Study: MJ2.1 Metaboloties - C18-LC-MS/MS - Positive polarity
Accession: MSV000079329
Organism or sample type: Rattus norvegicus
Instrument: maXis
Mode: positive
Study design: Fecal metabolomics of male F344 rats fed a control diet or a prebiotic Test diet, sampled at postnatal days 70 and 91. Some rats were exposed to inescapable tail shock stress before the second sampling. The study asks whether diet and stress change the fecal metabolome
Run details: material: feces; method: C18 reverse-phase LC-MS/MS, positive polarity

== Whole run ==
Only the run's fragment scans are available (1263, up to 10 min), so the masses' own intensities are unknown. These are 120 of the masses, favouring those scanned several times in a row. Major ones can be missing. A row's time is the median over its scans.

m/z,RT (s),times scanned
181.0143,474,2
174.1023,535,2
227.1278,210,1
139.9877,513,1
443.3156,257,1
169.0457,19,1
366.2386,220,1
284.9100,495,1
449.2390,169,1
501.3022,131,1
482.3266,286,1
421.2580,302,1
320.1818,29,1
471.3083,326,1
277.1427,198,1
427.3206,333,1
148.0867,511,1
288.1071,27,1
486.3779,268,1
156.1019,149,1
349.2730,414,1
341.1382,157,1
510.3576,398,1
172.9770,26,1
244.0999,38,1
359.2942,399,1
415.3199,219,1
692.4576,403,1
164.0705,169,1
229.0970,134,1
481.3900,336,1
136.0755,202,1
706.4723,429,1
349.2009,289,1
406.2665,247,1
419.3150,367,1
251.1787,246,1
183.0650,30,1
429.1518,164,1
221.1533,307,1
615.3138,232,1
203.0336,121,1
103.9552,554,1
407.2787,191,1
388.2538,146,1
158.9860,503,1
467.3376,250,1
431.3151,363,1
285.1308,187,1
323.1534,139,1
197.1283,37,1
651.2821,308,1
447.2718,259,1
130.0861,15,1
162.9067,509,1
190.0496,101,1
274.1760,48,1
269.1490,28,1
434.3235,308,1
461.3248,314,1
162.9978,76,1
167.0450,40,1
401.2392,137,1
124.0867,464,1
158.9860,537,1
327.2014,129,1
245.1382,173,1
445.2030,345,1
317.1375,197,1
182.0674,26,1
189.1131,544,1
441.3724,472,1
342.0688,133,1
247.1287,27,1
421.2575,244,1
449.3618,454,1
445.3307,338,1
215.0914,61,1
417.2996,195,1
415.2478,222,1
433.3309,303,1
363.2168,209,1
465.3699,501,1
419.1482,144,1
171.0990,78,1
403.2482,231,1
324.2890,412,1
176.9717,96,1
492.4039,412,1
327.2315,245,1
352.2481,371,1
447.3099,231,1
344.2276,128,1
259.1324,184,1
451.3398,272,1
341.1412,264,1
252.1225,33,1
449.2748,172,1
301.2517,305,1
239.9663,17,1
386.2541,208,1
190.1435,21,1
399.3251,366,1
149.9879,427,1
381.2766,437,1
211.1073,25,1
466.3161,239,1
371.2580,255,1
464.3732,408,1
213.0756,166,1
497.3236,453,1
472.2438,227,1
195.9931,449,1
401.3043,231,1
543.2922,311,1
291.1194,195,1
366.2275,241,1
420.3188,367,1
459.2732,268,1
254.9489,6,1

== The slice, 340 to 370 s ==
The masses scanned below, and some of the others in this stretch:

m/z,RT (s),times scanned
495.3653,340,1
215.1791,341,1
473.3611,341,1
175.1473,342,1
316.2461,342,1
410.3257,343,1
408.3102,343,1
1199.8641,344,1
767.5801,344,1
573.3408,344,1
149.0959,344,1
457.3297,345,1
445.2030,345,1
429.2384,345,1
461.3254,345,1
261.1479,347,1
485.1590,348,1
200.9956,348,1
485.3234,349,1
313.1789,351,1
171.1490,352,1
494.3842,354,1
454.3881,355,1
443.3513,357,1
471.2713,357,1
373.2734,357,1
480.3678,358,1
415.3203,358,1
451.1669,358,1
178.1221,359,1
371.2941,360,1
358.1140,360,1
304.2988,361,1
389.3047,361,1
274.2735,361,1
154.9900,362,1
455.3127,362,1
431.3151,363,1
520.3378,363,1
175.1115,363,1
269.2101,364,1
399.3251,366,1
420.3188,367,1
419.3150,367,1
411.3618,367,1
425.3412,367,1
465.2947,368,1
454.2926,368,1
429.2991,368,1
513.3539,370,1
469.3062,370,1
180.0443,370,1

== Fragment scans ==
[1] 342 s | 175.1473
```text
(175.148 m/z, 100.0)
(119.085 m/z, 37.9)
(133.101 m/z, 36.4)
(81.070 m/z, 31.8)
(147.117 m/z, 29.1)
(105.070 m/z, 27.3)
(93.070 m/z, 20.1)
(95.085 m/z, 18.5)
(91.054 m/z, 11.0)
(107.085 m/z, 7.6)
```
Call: Ion formula C13H19+; adduct and structure open. (p = 1.00).
Chance of each structure for C13H20O [M+H-H2O]+: 2,5,5-trimethyl-1,3,6,7-tetrahydronaphthalen-2-ol, CC1(O)CC=C2C(=CCCC2(C)C)C1, p=0.12; CC1=CC2=CC(O)CC(C)(C)C2CC1 (in silico), p=0.03; something else, p=0.85
Fragment ions: 175.148 precursor; 147.117 C11H15+ (C2H4 lost); 133.101 C10H13+ (C3H6 lost); 119.085 C9H11+ (C4H8 lost); 107.085 C8H11+ (C5H8 lost); 105.070 C8H9+ (C5H10 lost); 95.085 C7H11+ (C6H8 lost); 93.070 C7H9+ (C6H10 lost); 91.054 C7H7+ (C6H12 lost); 81.070 C6H9+ (C7H10 lost)

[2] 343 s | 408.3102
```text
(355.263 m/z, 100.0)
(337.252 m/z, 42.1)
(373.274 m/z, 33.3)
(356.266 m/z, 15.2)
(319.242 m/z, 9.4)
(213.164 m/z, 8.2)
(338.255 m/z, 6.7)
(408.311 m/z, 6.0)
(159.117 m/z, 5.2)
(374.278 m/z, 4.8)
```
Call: [M+NH4]+ of C24H38O4; a weak lead is 7alpha-hydroxy-3-oxo-5beta-cholan-24-oate, CC(CCC(=O)O)C1CCC2C3C(O)CC4CC(=O)CCC4(C)C3CCC12C or something close to it. (p = 0.68). Class: Steroids and steroid derivatives.
Fragment ions: 408.311 precursor; 373.274 C24H37O3+ (H2O + NH3 lost); 355.263 C24H35O2+ (2 H2O + NH3 lost); 337.252 C24H33O+; 319.242 C24H31+; 213.164 C16H21+; 159.117 C12H15+

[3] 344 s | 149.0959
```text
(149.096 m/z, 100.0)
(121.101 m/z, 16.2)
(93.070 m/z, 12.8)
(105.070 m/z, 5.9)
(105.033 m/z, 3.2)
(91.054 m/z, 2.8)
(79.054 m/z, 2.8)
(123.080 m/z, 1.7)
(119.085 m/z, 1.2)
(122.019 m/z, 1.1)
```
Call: Ion formula C10H13O+; adduct and structure open. (p = 1.00).
Fragment ions: 149.096 precursor; 123.080 C8H11O+ (C2H2 lost); 121.101 C9H13+ (CO lost); 119.085 C9H11+ (CH2O lost); 105.070 C8H9+ (C2H4O lost); 105.033 C7H5O+ (C3H8 lost); 93.070 C7H9+ (C3H4O lost); 91.054 C7H7+ (C3H6O lost); 79.054 C6H7+ (C4H6O lost)

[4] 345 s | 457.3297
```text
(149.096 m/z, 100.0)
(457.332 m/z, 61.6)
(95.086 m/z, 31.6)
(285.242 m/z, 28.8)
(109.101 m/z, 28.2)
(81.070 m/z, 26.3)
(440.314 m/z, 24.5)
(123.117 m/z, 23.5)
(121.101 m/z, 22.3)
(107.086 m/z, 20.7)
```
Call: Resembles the [M+H]+ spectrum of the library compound (CC(=CCCC(C)C1CCC2(C)C3=CCC4C(C)(C)C(=O)CCC4(C)C3CCC12C)C(=O)O, m/z 455.3520); the precursor differs by +O -CH2. Formula C29H44O4, [M+H]+. The formula is firmer than the structure.
Fragment ions: 457.332 precursor; 149.096 C10H13O+; 123.117 C9H15+; 121.101 C9H13+; 109.101 C8H13+; 107.086 C8H11+; 95.086 C7H11+; 81.070 C6H9+

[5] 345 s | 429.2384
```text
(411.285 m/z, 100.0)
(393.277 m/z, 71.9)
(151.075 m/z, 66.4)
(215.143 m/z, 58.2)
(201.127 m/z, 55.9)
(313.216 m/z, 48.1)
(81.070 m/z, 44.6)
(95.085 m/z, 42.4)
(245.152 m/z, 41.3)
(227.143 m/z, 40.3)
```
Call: Appears at about the same time as scan 2, and together they fit one molecule, C24H38O4, as [M+NH4]+ there and [M+K]+ here. Without that clue: By mass alone: 95.085 C7H11+, 81.070 C6H9+.

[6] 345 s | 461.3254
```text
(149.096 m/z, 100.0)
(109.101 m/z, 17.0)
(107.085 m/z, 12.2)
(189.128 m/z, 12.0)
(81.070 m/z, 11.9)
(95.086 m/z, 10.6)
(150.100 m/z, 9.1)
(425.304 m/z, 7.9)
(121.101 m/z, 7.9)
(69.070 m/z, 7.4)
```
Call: Best ion formula, uncertain: C28H45O5+. (p = 0.60).
Fragment ions: 425.304 C28H41O3+ (2 H2O lost); 189.128 C13H17O+; 149.096 C10H13O+; 121.101 C9H13+; 109.101 C8H13+; 107.085 C8H11+; 95.086 C7H11+; 81.070 C6H9+; 69.070 C5H9+

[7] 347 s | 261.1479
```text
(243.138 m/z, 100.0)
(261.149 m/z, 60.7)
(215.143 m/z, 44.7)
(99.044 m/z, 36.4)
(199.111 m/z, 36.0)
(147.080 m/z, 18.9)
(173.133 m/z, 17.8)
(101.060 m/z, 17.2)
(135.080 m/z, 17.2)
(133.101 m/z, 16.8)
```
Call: Ion formula C16H21O3+; adduct and structure open. (p = 1.00).
Fragment ions: 261.149 precursor; 243.138 C16H19O2+ (H2O lost); 215.143 C15H19O+ (CH2O2 lost); 199.111 C14H15O+ (C2H6O2 lost); 173.133 C13H17+ (C3H4O3 lost); 147.080 C10H11O+; 135.080 C9H11O+; 133.101 C10H13+; 101.060 C5H9O2+; 99.044 C5H7O2+

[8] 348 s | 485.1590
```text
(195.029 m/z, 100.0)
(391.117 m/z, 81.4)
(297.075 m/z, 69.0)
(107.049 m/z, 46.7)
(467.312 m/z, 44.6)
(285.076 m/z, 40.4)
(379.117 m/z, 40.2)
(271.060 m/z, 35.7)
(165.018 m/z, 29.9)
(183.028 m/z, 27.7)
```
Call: Ion C29H25O7+, likely [M+H]+ of C29H24O7; structure open. (p = 0.99). Class: Diarylheptanoids.
Fragment ions: 391.117 C23H19O6+ (C6H6O lost); 379.117 C22H19O6+; 297.075 C17H13O5+; 285.076 C16H13O5+; 271.060 C15H11O5+; 195.029 C9H7O5+; 183.028 C8H7O5+; 165.018 C8H5O4+; 107.049 C7H7O+

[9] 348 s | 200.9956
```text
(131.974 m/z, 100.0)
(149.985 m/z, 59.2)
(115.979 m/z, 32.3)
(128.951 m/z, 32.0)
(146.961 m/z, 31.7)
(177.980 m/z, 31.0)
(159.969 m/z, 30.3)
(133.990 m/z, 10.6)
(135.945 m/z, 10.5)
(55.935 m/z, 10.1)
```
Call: Likely inorganic or metal-containing ion. (p = 0.80)

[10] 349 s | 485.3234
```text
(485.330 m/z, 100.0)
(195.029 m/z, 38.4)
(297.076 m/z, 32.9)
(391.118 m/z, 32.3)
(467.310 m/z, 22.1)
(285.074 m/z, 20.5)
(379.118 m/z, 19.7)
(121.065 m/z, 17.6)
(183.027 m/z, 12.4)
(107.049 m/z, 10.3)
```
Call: By mass alone: 121.065 C8H9O+, 107.049 C7H7O+.

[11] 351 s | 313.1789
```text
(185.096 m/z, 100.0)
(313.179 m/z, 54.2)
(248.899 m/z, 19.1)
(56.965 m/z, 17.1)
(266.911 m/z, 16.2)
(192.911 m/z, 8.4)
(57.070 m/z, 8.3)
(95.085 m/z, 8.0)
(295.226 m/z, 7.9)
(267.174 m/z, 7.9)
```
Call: Ion C20H25O3+, likely [M+H]+ of C20H24O3; structure open. (p = 0.84). Class: Prenol lipids. This scan alone may not settle the call.
Chance of each structure: C=C(C)c1ccc2c(c1)C(=O)CC1C(C)(C(=O)O)CCCC21C as [M+H]+ (in silico), p=0.12; 15-Hydroxy-7-oxodehydroabietic acid, CC(C)(O)c1ccc2c(c1)C(=O)CC1C(C)(C(=O)O)CCCC21C as [M+H-H2O]+, p=0.03; something else, p=0.85
Fragment ions: 313.179 precursor; 267.174 C19H23O+ (CH2O2 lost); 185.096 C13H13O+; 95.085 C7H11+; 57.070 C4H9+

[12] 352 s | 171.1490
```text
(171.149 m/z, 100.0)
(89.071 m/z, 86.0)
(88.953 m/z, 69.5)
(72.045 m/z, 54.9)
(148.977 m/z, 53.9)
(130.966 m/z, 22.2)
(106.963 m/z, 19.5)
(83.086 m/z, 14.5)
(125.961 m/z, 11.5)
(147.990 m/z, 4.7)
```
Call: Ion C9H19N2O+, likely [M+H]+ of C9H18N2O; structure open.

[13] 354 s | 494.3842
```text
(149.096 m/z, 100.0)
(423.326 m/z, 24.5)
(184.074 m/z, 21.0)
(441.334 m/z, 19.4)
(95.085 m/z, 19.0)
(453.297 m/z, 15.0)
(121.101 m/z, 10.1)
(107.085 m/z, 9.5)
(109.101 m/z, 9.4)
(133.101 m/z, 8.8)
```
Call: Tentative formulas, best first: C29H52NO5+ 0.88. Under C29H52NO5+: assigned product ions: 441.334 C29H45O3+, 423.326 C29H43O2+, 149.096 C10H13O+, 133.101 C10H13+, 121.101 C9H13+, 109.101 C8H13+, 107.085 C8H11+, 95.085 C7H11+.

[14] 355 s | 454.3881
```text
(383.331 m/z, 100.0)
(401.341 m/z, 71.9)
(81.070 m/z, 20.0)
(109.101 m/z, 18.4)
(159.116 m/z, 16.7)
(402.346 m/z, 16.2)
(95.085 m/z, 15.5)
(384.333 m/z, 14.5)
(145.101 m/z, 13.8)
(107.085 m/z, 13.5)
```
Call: [M+NH4]+ of C27H48O4: 5beta-cholestane-3alpha,7alpha,12alpha,26-tetrol, CC(CO)CCCC(C)C1CCC2C3C(O)CC4CC(O)CCC4(C)C3CC(O)C12C, or an isomer much like it. (p = 0.92).
Chance of each structure for C27H48O4 [M+NH4]+: 5beta-cholestane-3alpha,7alpha,12alpha,26-tetrol, CC(CO)CCCC(C)C1CCC2C3C(O)CC4CC(O)CCC4(C)C3CC(O)C12C, p=0.42; 5beta-Cholestane-3alpha,7alpha,12alpha,23-tetrol, CC(C)CC(O)CC(C)C1CCC2C3C(O)CC4CC(O)CCC4(C)C3CC(O)C12C, p=0.05; Cholestane-3,7,12,25-tetrol, CC(CCCC(C)(C)O)C1CCC2C3C(O)CC4CC(O)CCC4(C)C3CC(O)C12C, p=0.04; 5alpha-Cholestane-3alpha,7alpha,16alpha,26-tetrol, CC(CO)CCCC(C)C1C(O)CC2C3C(O)CC4CC(O)CCC4(C)C3CCC21C, p=0.04; 5beta-cholestane-3alpha,7alpha,12alpha,24-tetrol, CC(C)C(O)CCC(C)C1CCC2C3C(O)CC4CC(O)CCC4(C)C3CC(O)C12C, p=0.03; something else, p=0.42
Fragment ions: 401.341 C27H45O2+ (2 H2O + NH3 lost); 383.331 C27H43O+; 159.116 C12H15+; 145.101 C11H13+; 109.101 C8H13+; 107.085 C8H11+; 95.085 C7H11+; 81.070 C6H9+

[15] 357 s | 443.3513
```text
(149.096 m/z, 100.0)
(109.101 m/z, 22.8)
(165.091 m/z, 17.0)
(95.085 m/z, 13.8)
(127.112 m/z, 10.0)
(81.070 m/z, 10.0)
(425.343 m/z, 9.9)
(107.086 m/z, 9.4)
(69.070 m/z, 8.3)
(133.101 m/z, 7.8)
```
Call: Ion formula C29H47O3+; adduct and structure open. (p = 0.99).
Fragment ions: 165.091 C10H13O2+; 149.096 C10H13O+; 133.101 C10H13+; 127.112 C8H15O+; 109.101 C8H13+; 107.086 C8H11+; 95.085 C7H11+; 81.070 C6H9+; 69.070 C5H9+

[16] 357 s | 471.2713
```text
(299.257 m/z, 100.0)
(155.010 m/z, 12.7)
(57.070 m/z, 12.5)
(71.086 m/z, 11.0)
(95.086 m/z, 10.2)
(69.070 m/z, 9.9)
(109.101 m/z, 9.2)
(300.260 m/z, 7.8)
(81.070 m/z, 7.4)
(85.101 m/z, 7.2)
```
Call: [M+H]+ of LPG 15:0, C21H43O9P. (p = 0.93).
Fragment ions: 299.257 C18H35O3+; 155.010 C3H8O5P+; 109.101 C8H13+; 95.086 C7H11+; 85.101 C6H13+; 81.070 C6H9+; 71.086 C5H11+; 69.070 C5H9+; 57.070 C4H9+

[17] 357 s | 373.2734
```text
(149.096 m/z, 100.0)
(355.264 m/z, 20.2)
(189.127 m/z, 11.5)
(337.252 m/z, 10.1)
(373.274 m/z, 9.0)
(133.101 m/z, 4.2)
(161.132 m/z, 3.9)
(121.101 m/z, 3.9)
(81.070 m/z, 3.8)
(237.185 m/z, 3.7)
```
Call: Ion formula C24H37O3+; adduct and structure open. (p = 0.99).
Fragment ions: 373.274 precursor; 355.264 C24H35O2+ (H2O lost); 337.252 C24H33O+ (2 H2O lost); 189.127 C13H17O+; 149.096 C10H13O+; 133.101 C10H13+

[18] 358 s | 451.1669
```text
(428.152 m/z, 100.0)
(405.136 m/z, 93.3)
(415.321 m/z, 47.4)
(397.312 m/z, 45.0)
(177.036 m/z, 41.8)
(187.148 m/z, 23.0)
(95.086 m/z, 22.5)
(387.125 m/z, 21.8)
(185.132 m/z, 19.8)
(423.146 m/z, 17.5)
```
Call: By mass alone: 95.086 C7H11+.

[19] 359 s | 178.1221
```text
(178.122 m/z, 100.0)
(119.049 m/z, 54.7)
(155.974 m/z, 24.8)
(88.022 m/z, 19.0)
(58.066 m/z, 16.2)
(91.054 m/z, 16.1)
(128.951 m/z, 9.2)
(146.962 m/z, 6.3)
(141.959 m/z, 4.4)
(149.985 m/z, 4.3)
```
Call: Ion formula C11H16NO+; adduct and structure open. (p = 1.00).
Chance of each structure for C11H16NO [M]+: trimethyl(phenacyl)azanium, C[N+](C)(C)CC(=O)c1ccccc1, p=0.23; (3-formylphenyl)methyl-trimethylazanium, C[N+](C)(C)Cc1cccc(C=O)c1, p=0.18; (2-formylphenyl)methyl-trimethylazanium, C[N+](C)(C)Cc1ccccc1C=O, p=0.17; (4-formylphenyl)methyl-trimethylazanium, C[N+](C)(C)Cc1ccc(C=O)cc1, p=0.04; something else, p=0.38
Fragment ions: 178.122 precursor; 119.049 C8H7O+ (C3H9N lost); 91.054 C7H7+ (C4H9NO lost); 58.066 C3H8N+

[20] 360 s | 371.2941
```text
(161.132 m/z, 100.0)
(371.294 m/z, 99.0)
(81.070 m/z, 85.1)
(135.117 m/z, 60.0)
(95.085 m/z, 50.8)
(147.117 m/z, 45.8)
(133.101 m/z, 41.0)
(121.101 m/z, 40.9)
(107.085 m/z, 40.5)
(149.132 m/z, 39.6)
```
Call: Ion formula C25H39O2+; adduct and structure open. (p = 1.00). Class: Steroids and steroid derivatives.
Fragment ions: 371.294 precursor; 161.132 C12H17+; 149.132 C11H17+; 147.117 C11H15+; 135.117 C10H15+; 133.101 C10H13+; 121.101 C9H13+; 107.085 C8H11+; 95.085 C7H11+; 81.070 C6H9+

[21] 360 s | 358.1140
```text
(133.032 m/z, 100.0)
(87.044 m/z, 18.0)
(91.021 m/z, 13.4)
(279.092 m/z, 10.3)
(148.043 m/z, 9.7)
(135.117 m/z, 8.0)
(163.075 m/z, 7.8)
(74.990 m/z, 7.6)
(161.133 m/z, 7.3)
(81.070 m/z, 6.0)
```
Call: Best ion formula, uncertain: C16H24NO4S2+. (p = 0.54).
Fragment ions: 279.092 C14H17NO3S+•; 163.075 C10H11O2+; 161.133 C12H17+; 148.043 C5H10NO2S+; 135.117 C10H15+; 133.032 C5H9O2S+; 91.021 C3H7OS+; 87.044 C4H7O2+; 81.070 C6H9+; 74.990 C2H3OS+

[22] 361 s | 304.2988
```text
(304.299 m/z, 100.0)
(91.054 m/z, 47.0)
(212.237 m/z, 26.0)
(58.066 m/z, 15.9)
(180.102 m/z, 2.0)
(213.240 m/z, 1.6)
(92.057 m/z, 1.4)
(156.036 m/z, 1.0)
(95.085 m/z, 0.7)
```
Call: [M]+ of C21H38N: Benzododecinium, CCCCCCCCCCCC[N+](C)(C)Cc1ccccc1, or an isomer much like it. (p = 0.97).
Fragment ions: 304.299 precursor; 212.237 C14H30N+ (C7H8 lost); 91.054 C7H7+; 58.066 C3H8N+

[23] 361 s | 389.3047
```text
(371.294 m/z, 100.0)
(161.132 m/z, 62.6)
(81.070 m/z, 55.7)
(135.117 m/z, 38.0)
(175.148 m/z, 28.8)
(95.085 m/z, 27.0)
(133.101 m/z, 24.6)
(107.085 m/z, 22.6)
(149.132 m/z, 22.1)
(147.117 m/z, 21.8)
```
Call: Ion formula C25H41O3+; adduct and structure open. (p = 1.00).
Chance of each structure for C25H42O4 [M+H-H2O]+: Methyl Deoxycholate, COC(=O)CCC(C)C1CCC2C3CCC4CC(O)CCC4(C)C3CC(O)C12C, p=0.23; COC1CCC2(C)C(CCC3C2CC(O)C2(C)C(C(C)CCC(=O)O)CCC32)C1, p=0.03; something else, p=0.74
Fragment ions: 371.294 C25H39O2+ (H2O lost); 175.148 C13H19+; 161.132 C12H17+; 149.132 C11H17+; 147.117 C11H15+; 135.117 C10H15+; 133.101 C10H13+; 107.085 C8H11+; 95.085 C7H11+; 81.070 C6H9+

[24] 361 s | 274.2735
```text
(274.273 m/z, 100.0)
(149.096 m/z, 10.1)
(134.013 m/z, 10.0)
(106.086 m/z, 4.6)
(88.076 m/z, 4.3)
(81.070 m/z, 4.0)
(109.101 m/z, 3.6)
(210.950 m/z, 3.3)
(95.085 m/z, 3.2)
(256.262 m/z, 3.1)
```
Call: Ion formula C16H36NO2+; adduct and structure open.

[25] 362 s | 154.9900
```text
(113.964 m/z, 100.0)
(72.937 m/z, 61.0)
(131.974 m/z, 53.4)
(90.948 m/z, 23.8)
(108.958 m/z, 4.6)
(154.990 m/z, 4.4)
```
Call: Likely inorganic or metal-containing ion. (p = 0.80)

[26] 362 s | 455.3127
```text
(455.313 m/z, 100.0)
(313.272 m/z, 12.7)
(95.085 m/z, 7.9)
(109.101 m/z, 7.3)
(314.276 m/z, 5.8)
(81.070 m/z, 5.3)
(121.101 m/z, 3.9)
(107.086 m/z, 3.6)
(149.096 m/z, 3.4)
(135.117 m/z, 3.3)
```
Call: Best ion formula, uncertain: C27H44NaO4+. This ion alone may not settle the call. (p = 0.69).
Fragment ions: 455.313 precursor; 149.096 C10H13O+; 135.117 C10H15+; 121.101 C9H13+; 109.101 C8H13+; 107.086 C8H11+; 95.085 C7H11+; 81.070 C6H9+

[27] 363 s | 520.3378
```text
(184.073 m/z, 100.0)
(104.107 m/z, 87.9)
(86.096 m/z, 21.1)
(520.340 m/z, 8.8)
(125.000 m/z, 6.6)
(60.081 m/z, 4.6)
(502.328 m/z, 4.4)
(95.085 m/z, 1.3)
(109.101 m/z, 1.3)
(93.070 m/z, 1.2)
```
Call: [M+H]+ of LPC 18:2, C26H50NO7P (rule-based lipid annotation).
Fragment ions: 520.340 precursor; 502.328 C26H49NO6P+ (H2O lost); 184.073 C5H15NO4P+; 125.000 C2H6O4P+; 104.107 C5H14NO+; 86.096 C5H12N+; 60.081 C3H10N+

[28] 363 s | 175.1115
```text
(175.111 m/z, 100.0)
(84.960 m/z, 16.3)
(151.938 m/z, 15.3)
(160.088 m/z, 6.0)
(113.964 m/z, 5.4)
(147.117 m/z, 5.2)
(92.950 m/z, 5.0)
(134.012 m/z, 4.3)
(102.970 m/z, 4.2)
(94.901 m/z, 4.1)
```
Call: Best ion formula, uncertain: C12H15O+. Possibly formed in the source.

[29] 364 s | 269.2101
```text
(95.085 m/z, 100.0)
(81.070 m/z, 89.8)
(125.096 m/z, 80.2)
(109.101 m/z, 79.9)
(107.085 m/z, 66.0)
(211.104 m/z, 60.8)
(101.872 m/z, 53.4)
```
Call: Best ion formula, uncertain: C16H29O3+. (p = 0.71).
Fragment ions: 125.096 C8H13O+; 109.101 C8H13+; 107.085 C8H11+; 95.085 C7H11+; 81.070 C6H9+

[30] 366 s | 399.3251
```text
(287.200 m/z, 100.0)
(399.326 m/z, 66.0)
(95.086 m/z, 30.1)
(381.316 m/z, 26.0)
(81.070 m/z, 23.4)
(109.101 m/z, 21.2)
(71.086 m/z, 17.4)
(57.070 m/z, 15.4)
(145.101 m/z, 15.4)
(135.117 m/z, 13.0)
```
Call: Ion formula C27H43O2+; adduct and structure open. (p = 0.99).
Fragment ions: 399.326 precursor; 381.316 C27H41O+ (H2O lost); 287.200 C19H27O2+; 145.101 C11H13+; 135.117 C10H15+; 109.101 C8H13+; 95.086 C7H11+; 81.070 C6H9+; 71.086 C5H11+; 57.070 C4H9+

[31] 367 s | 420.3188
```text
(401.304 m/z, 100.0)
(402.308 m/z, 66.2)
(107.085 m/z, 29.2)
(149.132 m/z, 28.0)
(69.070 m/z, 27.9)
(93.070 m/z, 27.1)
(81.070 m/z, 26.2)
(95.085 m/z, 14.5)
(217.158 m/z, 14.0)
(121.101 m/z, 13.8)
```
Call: Ion formula C26H43O4+; adduct and structure open. The selected precursor is its M+1 isotope peak. (p = 0.94)

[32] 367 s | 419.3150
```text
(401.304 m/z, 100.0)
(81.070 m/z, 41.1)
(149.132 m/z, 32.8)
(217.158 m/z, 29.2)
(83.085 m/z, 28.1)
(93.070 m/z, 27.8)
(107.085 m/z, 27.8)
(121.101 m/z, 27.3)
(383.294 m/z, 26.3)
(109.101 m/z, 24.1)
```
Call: Ion formula C26H43O4+; adduct and structure open. (p = 0.98).
Fragment ions: 401.304 C26H41O3+ (H2O lost); 383.294 C26H39O2+ (2 H2O lost); 217.158 C15H21O+; 149.132 C11H17+; 121.101 C9H13+; 109.101 C8H13+; 107.085 C8H11+; 93.070 C7H9+; 83.085 C6H11+; 81.070 C6H9+

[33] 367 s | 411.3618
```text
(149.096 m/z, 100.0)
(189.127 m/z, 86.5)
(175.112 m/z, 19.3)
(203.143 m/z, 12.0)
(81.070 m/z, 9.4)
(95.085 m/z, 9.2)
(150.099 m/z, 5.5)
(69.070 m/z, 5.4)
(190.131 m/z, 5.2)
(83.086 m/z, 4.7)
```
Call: [M+H]+ of C29H46O; a weak lead is CC(C)=CCCC(C)CCCC(C)=CCCC1(C)CCc2cc(C)c(C)c(C)c2O1 or something close to it. (p = 0.51).
Chance of each structure: CC(C)=CCCC(C)CCCC(C)=CCCC1(C)CCc2cc(C)c(C)c(C)c2O1 as [M+H]+, p=0.09; CC(C)=CCCC(C)CCCC(C)CCCC1(C)CCc2c(C)c(O)c(C)c(C)c2O1 as [M+H-H2O]+, p=0.06; CC(C)=CCCC(C)CCCC(C)=CCCC1(C)CCc2c(C)cc(C)c(C)c2O1 as [M+H]+ (in silico), p=0.03; something else, p=0.82
Fragment ions: 203.143 C14H19O+; 189.127 C13H17O+; 175.112 C12H15O+; 149.096 C10H13O+; 95.085 C7H11+; 83.086 C6H11+; 81.070 C6H9+; 69.070 C5H9+

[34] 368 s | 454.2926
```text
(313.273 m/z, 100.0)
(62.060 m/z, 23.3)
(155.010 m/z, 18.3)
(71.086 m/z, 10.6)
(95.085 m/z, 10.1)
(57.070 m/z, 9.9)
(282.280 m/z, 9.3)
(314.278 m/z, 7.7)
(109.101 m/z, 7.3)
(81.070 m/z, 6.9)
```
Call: lysophosphatidylethanolamine; LPE 16:0; C21H44NO7P; [M+H]+.
Fragment ions: 313.273 C19H37O3+; 282.280 C18H36NO+; 155.010 C3H8O5P+; 109.101 C8H13+; 95.085 C7H11+; 81.070 C6H9+; 71.086 C5H11+; 62.060 C2H8NO+; 57.070 C4H9+

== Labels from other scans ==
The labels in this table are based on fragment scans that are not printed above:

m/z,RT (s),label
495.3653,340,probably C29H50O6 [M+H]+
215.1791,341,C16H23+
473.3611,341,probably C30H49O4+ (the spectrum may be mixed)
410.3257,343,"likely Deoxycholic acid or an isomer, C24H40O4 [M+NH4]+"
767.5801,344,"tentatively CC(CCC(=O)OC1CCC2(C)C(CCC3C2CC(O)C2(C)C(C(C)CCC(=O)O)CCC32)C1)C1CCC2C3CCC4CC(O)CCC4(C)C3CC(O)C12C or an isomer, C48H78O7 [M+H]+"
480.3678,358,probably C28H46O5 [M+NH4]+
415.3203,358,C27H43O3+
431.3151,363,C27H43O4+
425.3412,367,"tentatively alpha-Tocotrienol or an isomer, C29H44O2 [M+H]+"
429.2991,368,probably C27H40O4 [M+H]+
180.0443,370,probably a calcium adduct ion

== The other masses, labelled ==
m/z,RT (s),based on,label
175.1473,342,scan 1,C13H19+
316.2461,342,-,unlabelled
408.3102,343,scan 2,"tentatively 7alpha-hydroxy-3-oxo-5beta-cholan-24-oate or an isomer, C24H38O4 [M+NH4]+"
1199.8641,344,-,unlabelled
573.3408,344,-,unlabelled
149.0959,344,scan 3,C10H13O+
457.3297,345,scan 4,probably C29H44O4 [M+H]+
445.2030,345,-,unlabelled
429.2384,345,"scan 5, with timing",probably [M+K]+ of the molecule that gives 408.3102 (tentatively 7alpha-hydroxy-3-oxo-5beta-cholan-24-oate or an isomer)
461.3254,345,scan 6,tentatively C28H45O5+
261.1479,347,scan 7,C16H21O3+
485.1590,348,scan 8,probably C29H24O7 [M+H]+
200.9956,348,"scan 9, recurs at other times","probably an inorganic or metal-containing ion (perhaps background, or a peak's tail)"
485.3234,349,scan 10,unlabelled
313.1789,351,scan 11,probably C20H24O3 [M+H]+
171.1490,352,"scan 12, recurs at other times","probably C9H18N2O [M+H]+ (perhaps background, or a peak's tail)"
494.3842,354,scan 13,unlabelled
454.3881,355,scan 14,"5beta-cholestane-3alpha,7alpha,12alpha,26-tetrol or an isomer, C27H48O4 [M+NH4]+"
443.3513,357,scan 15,C29H47O3+
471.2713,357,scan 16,"LPG 15:0, C21H43O9P [M+H]+"
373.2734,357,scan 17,C24H37O3+
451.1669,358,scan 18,unlabelled
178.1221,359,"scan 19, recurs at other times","C11H16NO+ (perhaps background, or a peak's tail)"
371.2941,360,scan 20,C25H39O2+
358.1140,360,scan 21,tentatively C16H24NO4S2+
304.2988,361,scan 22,"Benzododecinium or an isomer, C21H38N [M]+, usually a lab contaminant"
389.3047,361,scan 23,C25H41O3+
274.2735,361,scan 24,probably C16H36NO2+
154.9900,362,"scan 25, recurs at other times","probably an inorganic or metal-containing ion (perhaps background, or a peak's tail)"
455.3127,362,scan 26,tentatively C27H44NaO4+
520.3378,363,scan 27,"LPC 18:2, C26H50NO7P [M+H]+"
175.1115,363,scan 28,tentatively C12H15O+
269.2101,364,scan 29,tentatively C16H29O3+
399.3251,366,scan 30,C27H43O2+
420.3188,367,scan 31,perhaps an isotope peak of C26H43O4+
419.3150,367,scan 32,C26H43O4+
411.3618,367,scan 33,"tentatively CC(C)=CCCC(C)CCCC(C)=CCCC1(C)CCc2cc(C)c(C)c(C)c2O1 or an isomer, C29H46O [M+H]+"
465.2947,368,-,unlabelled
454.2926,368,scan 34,"LPE 16:0, C21H44NO7P [M+H]+"
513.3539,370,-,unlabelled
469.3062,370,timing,probably [M+2Na-H]+ of the molecule that gives 425.3412 (tentatively alpha-Tocotrienol or an isomer)

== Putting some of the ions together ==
- At 343 s, 2 masses probably come from one molecule, tentatively 7alpha-hydroxy-3-oxo-5beta-cholan-24-oate or an isomer (C24H38O4): 408.3102 [M+NH4]+ and 429.2384 [M+K]+.
- At 367 s, 2 masses probably come from one molecule, tentatively alpha-Tocotrienol or an isomer (C29H44O2): 425.3412 [M+H]+ and 469.3062 [M+2Na-H]+.